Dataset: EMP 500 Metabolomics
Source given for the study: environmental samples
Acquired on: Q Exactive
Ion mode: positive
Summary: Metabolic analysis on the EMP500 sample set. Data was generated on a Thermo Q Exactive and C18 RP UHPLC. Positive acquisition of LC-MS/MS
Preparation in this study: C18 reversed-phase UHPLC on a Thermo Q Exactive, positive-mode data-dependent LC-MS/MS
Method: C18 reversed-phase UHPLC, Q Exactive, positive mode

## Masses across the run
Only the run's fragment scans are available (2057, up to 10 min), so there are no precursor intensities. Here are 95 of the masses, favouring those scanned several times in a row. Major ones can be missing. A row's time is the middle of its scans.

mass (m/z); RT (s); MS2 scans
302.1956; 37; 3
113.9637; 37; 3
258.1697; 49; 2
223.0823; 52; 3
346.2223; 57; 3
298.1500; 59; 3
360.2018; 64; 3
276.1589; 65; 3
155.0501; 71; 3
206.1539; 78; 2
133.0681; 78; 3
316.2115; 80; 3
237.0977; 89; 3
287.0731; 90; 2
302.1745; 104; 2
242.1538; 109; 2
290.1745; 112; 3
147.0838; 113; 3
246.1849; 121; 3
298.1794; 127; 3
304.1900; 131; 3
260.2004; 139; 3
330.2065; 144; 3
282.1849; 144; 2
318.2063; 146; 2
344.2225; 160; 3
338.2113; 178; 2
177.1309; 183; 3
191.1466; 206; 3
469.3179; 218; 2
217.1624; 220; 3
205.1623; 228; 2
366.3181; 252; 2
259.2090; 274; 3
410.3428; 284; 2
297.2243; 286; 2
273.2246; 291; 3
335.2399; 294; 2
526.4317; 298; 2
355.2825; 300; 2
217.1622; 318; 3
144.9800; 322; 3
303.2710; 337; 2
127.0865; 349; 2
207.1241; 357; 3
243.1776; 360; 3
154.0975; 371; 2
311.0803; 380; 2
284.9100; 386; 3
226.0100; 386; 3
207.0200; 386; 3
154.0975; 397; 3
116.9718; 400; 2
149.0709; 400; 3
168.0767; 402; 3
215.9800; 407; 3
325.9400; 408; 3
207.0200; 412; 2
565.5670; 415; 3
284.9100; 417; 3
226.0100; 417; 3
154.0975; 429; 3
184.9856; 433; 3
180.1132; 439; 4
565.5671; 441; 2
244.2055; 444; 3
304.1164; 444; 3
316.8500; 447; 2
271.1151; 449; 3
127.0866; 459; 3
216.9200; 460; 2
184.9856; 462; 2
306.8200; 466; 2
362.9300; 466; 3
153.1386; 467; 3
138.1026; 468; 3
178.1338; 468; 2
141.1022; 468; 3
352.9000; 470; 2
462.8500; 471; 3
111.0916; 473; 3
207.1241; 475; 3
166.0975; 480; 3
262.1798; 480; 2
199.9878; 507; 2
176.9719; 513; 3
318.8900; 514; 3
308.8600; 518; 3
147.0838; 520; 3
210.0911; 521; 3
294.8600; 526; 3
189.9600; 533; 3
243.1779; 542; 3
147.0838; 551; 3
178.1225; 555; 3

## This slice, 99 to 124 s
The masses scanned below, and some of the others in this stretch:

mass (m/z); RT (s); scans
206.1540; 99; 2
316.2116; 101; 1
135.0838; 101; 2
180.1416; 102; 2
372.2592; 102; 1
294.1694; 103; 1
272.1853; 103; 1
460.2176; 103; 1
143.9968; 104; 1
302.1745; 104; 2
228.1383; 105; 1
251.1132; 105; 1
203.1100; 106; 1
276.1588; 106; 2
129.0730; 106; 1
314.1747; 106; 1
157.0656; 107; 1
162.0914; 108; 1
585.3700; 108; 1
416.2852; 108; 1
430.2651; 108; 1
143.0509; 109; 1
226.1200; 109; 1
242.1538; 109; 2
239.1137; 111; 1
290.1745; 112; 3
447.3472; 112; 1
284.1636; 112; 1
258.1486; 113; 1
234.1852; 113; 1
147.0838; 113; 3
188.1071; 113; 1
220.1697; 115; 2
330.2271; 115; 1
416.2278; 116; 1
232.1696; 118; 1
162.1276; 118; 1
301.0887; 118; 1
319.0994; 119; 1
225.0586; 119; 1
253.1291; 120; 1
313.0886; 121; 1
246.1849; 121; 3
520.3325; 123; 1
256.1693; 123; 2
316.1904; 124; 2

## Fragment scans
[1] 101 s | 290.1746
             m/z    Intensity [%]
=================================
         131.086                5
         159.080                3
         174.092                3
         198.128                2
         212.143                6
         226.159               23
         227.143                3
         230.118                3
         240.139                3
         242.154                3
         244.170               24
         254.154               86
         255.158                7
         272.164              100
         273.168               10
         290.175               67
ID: The ion is C17H24NO3+. Confidence 0.95.
Fragment ions: m/z 131.086 C10H11+; m/z 212.143 C15H18N+; m/z 226.159 C16H20N+; m/z 244.170 C16H22NO+; m/z 254.154 C17H20NO+; m/z 272.164 C17H22NO2+; m/z 290.175 precursor

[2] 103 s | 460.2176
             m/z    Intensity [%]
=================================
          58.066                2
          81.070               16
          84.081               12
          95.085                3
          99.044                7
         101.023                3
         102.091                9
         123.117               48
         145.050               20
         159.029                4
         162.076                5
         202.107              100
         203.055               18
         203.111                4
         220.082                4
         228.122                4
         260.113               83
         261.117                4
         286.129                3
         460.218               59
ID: Best ion formula, uncertain: C21H34NO10+. Confidence 0.58.
Fragment ions: m/z 81.070 C6H9+; m/z 84.081 C5H10N+; m/z 99.044 C5H7O2+; m/z 102.091 C5H12NO+; m/z 123.117 C9H15+; m/z 145.050 C6H9O4+; m/z 162.076 C6H12NO4+; m/z 202.107 C9H16NO4+; m/z 203.055 C8H11O6+; m/z 260.113 C11H18NO6+; m/z 460.218 precursor
Structure candidates for C21H33NO10 [M+H]+, most likely first: CC1(C)CC(OC(=O)CCC(=O)O)CC(C)(C)N1CCOC(=O)CCC(=O)OCC(=O)O (in silico) 0.11; other 0.89

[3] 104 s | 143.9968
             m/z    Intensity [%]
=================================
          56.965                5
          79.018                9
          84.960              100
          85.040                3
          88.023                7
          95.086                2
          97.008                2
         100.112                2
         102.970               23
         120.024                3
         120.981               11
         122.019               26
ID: Likely inorganic or metal-containing ion. Confidence 0.80.

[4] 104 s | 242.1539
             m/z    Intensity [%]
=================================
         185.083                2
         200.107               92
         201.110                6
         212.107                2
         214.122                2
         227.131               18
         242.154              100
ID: The ion is C16H20NO+. Confidence 0.99.
Fragment ions: m/z 200.107 C13H14NO+; m/z 227.131 C15H17NO+•; m/z 242.154 precursor

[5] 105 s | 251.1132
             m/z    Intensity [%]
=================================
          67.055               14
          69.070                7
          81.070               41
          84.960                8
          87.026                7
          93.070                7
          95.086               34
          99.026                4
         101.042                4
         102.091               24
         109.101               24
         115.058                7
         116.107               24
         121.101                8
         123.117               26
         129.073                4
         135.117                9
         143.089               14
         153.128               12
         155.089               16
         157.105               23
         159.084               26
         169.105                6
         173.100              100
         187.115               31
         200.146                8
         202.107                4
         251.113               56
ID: Fragments with one fitting formula: 81.070 C6H9+, 69.070 C5H9+, 67.055 C5H7+. Formula: undetermined. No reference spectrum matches.

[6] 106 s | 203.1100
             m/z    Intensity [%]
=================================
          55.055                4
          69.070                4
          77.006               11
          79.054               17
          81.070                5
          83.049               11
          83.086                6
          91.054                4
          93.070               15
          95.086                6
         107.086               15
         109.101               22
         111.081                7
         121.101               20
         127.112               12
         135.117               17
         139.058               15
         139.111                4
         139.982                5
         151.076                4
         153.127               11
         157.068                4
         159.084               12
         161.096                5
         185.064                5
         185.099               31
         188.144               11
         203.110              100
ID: Best ion formula, uncertain: C10H19O2S+. Confidence 0.52.
Fragment ions: m/z 55.055 C4H7+; m/z 69.070 C5H9+; m/z 77.006 C2H5OS+; m/z 79.054 C6H7+; m/z 81.070 C6H9+; m/z 83.049 C5H7O+; m/z 83.086 C6H11+; m/z 91.054 C7H7+; m/z 93.070 C7H9+; m/z 95.086 C7H11+; m/z 107.086 C8H11+; m/z 109.101 C8H13+; m/z 111.081 C7H11O+; m/z 121.101 C9H13+; m/z 127.112 C8H15O+; m/z 135.117 C10H15+; m/z 139.058 C8H11S+; m/z 153.127 C10H17O+; m/z 157.068 C8H13OS+; m/z 159.084 C8H15OS+; m/z 185.099 C10H17OS+; m/z 203.110 precursor

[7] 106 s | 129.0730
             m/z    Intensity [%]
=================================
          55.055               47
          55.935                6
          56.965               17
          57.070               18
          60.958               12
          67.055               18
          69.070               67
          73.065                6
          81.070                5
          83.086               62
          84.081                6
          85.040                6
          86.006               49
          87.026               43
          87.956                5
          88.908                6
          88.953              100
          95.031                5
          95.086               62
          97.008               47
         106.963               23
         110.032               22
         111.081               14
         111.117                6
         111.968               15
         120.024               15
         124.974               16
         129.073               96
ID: The ion is C7H13S+.

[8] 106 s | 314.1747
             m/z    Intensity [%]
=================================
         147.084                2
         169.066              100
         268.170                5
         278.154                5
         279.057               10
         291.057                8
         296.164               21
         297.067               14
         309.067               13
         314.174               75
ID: Best ion formula, uncertain: C19H24NO3+. Confidence 0.88.
Fragment ions: m/z 169.066 C12H9O+; m/z 268.170 C18H22NO+; m/z 278.154 C19H20NO+; m/z 296.164 C19H22NO2+; m/z 314.174 precursor

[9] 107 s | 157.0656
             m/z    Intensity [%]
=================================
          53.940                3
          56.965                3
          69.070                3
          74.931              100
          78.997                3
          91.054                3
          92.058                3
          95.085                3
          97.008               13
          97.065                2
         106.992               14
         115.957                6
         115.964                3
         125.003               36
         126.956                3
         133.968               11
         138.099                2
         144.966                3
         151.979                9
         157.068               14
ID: The ion is C6H14NaOS+. This ion alone may not settle the call. Some main peaks are unassigned, so the spectrum may be mixed.

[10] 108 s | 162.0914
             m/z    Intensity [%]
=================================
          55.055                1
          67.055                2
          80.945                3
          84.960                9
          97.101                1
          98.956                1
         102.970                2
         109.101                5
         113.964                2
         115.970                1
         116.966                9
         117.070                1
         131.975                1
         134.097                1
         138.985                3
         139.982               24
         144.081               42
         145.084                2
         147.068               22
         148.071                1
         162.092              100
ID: C10H12NO+; most likely C10H11NO as [M+H]+. No structure assigned. Confidence 0.88.
Fragment ions: m/z 67.055 C5H7+; m/z 144.081 C10H10N+; m/z 147.068 C9H9NO+•; m/z 162.092 precursor
Structure candidates for C10H11NO [M+H]+, most likely first: 2,3-dimethylindol-3-ol, CC1=Nc2ccccc2C1(C)O 0.29; 3,3-dimethyl-1H-indol-2-one, CC1(C)C(=O)Nc2ccccc21 0.10; other 0.61

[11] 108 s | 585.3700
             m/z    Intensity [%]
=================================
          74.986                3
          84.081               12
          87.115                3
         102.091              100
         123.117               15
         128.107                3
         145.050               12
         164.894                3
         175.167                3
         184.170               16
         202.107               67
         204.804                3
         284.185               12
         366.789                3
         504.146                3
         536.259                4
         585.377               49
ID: Best ion formula, uncertain: C30H53N2O9+. Confidence 0.69.
Fragment ions: m/z 84.081 C5H10N+; m/z 102.091 C5H12NO+; m/z 123.117 C9H15+; m/z 145.050 C6H9O4+; m/z 184.170 C11H22NO+; m/z 202.107 C9H16NO4+; m/z 284.185 C15H26NO4+; m/z 585.377 precursor
Structure candidates for C30H52N2O9 [M+H]+, most likely first: CC1(C)CC(OC(=O)CCC(=O)OC2CC(C)(C)N(CCOC(=O)CCC(=O)O)C(C)(C)C2)CC(C)(C)N1CCO (in silico) 0.10; other 0.90

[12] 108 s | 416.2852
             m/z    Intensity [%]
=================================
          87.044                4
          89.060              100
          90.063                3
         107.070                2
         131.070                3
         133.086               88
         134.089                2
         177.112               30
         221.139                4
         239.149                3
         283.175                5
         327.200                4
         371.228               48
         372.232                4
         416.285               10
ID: C18H42NO9+; most likely C18H38O9 as [M+NH4]+. No structure assigned. Confidence 0.84. Class: Organooxygen compounds.
Fragment ions: m/z 87.044 C4H7O2+; m/z 89.060 C4H9O2+; m/z 133.086 C6H13O3+; m/z 177.112 C8H17O4+; m/z 221.139 C10H21O5+; m/z 283.175 C12H27O7+; m/z 327.200 C14H31O8+; m/z 371.228 C16H35O9+; m/z 416.285 precursor
Structure candidates for C18H38O9 [M+NH4]+, most likely first: 3,6,9,12,15,18,21,24-octaoxahexacosan-1-ol, CCOCCOCCOCCOCCOCCOCCOCCOCCO 0.41; other 0.59

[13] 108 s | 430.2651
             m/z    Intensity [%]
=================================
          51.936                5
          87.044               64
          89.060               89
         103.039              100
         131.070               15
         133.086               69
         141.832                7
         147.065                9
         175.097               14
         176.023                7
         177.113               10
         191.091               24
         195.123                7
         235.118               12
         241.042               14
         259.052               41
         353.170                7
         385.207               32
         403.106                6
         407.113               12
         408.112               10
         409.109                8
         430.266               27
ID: [M+NH4]+ of C18H36O10; best candidate, uncertain: CCOC(=O)COCCOCCOCCOCCOCCOCCOCCO. Confidence 0.66.
Fragment ions: m/z 87.044 C4H7O2+; m/z 89.060 C4H9O2+; m/z 103.039 C4H7O3+; m/z 131.070 C6H11O3+; m/z 133.086 C6H13O3+; m/z 147.065 C6H11O4+; m/z 175.097 C8H15O4+; m/z 177.113 C8H17O4+; m/z 191.091 C8H15O5+; m/z 195.123 C8H19O5+; m/z 235.118 C10H19O6+; m/z 385.207 C16H33O10+; m/z 430.266 precursor
Structure candidates for C18H36O10 [M+NH4]+, most likely first: CCOC(=O)COCCOCCOCCOCCOCCOCCOCCO 0.66; COC(=O)CCOCCOCCOCCOCCOCCOCCOCCO 0.05; other 0.29

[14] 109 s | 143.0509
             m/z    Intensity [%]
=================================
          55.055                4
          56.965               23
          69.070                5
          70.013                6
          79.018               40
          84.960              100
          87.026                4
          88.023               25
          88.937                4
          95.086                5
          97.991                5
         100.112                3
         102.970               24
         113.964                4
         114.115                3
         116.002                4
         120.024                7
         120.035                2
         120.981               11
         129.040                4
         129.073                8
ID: Fragments with one fitting formula: 95.086 C7H11+, 69.070 C5H9+. Formula: undetermined. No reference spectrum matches.

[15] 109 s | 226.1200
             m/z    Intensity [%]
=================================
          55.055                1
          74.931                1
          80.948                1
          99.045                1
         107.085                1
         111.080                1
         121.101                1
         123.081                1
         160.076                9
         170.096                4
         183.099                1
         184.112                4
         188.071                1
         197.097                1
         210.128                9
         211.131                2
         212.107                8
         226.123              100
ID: Fragments with one fitting formula: 170.096 C12H12N+, 121.101 C9H13+, 107.085 C8H11+, 99.045 C5H7O2+, 55.055 C4H7+. Formula: undetermined. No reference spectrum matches.

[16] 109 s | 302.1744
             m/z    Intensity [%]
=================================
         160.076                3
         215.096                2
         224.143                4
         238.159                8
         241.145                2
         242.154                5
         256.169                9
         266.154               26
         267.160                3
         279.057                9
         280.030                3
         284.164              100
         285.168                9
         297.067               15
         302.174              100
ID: C18H24NO3+; most likely C18H23NO3 as [M+H]+. No structure assigned. Confidence 0.93.
Fragment ions: m/z 238.159 C17H20N+; m/z 242.154 C16H20NO+; m/z 256.169 C17H22NO+; m/z 266.154 C18H20NO+; m/z 284.164 C18H22NO2+; m/z 302.174 precursor

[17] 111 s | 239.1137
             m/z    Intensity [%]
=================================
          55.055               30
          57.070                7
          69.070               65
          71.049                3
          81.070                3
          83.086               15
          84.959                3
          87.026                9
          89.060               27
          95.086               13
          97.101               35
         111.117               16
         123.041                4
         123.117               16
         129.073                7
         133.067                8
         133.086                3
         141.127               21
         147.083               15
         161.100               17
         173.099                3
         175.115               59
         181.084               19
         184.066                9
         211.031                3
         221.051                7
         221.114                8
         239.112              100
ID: Fragments with one fitting formula: 123.117 C9H15+, 97.101 C7H13+, 95.086 C7H11+, 89.060 C4H9O2+, 83.086 C6H11+, 69.070 C5H9+, 57.070 C4H9+, 55.055 C4H7+. Often a marker: 89.060 (polyethylene glycol unit); isomers are possible. Formula: undetermined. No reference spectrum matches.

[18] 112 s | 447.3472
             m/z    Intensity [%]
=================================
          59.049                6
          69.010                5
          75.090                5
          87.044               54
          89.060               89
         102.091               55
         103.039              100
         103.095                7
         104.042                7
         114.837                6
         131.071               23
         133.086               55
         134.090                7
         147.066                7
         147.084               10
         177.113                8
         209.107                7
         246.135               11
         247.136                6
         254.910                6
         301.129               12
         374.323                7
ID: The ion is C28H47O4+. A better scan would help confirm this. Confidence 0.91.
Fragment ions: m/z 59.049 C3H7O+; m/z 87.044 C4H7O2+; m/z 103.039 C4H7O3+; m/z 131.071 C6H11O3+; m/z 147.066 C6H11O4+

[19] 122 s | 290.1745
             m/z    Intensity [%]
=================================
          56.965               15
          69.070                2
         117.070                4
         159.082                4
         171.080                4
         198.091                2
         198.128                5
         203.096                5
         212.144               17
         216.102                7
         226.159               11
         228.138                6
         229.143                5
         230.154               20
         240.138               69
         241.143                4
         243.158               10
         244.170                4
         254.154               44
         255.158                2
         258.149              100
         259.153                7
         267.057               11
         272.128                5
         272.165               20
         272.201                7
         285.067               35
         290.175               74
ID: The ion is C17H24NO3+. Confidence 1.00.
Fragment ions: m/z 117.070 C9H9+; m/z 159.082 C11H11O+; m/z 198.128 C14H16N+; m/z 212.144 C15H18N+; m/z 216.102 C13H14NO2+; m/z 226.159 C16H20N+; m/z 228.138 C15H18NO+; m/z 230.154 C15H20NO+; m/z 240.138 C16H18NO+; m/z 244.170 C16H22NO+; m/z 254.154 C17H20NO+; m/z 258.149 C16H20NO2+; m/z 272.165 C17H22NO2+; m/z 290.175 precursor

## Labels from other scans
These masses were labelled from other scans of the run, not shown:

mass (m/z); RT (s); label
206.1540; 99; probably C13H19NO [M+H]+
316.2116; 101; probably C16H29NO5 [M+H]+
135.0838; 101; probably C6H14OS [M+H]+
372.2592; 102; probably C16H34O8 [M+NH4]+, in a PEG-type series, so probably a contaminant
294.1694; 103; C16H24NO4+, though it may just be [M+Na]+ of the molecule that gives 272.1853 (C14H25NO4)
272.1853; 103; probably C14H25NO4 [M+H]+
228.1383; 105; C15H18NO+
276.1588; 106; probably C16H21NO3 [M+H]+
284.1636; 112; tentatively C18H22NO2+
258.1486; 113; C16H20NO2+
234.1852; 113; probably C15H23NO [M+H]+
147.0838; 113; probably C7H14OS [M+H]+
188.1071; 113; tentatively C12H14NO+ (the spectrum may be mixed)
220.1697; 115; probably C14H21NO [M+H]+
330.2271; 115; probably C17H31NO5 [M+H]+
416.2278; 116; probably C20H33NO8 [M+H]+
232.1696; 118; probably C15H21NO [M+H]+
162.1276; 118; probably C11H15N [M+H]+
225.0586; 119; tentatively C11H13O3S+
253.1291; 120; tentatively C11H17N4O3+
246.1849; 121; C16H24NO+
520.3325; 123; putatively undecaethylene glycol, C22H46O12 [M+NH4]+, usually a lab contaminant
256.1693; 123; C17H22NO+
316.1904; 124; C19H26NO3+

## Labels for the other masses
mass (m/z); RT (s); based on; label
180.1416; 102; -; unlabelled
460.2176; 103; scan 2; tentatively C21H34NO10+
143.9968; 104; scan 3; probably an inorganic or metal-containing ion
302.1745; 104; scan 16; probably C18H23NO3 [M+H]+
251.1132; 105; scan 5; unlabelled
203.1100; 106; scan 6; tentatively C10H19O2S+
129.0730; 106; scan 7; probably C7H13S+
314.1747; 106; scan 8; tentatively C19H24NO3+
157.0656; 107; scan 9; probably C6H14NaOS+ (the spectrum may be mixed)
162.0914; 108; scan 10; probably C10H11NO [M+H]+
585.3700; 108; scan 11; tentatively C30H53N2O9+
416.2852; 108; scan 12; probably C18H38O9 [M+NH4]+, in a PEG-type series, so probably a contaminant
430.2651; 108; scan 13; tentatively CCOC(=O)COCCOCCOCCOCCOCCOCCOCCO, C18H36O10 [M+NH4]+, usually a lab contaminant
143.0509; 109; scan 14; unlabelled
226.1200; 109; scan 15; unlabelled
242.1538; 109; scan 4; C16H20NO+
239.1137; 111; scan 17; unlabelled
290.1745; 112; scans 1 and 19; C17H24NO3+
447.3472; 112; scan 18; probably C28H47O4+
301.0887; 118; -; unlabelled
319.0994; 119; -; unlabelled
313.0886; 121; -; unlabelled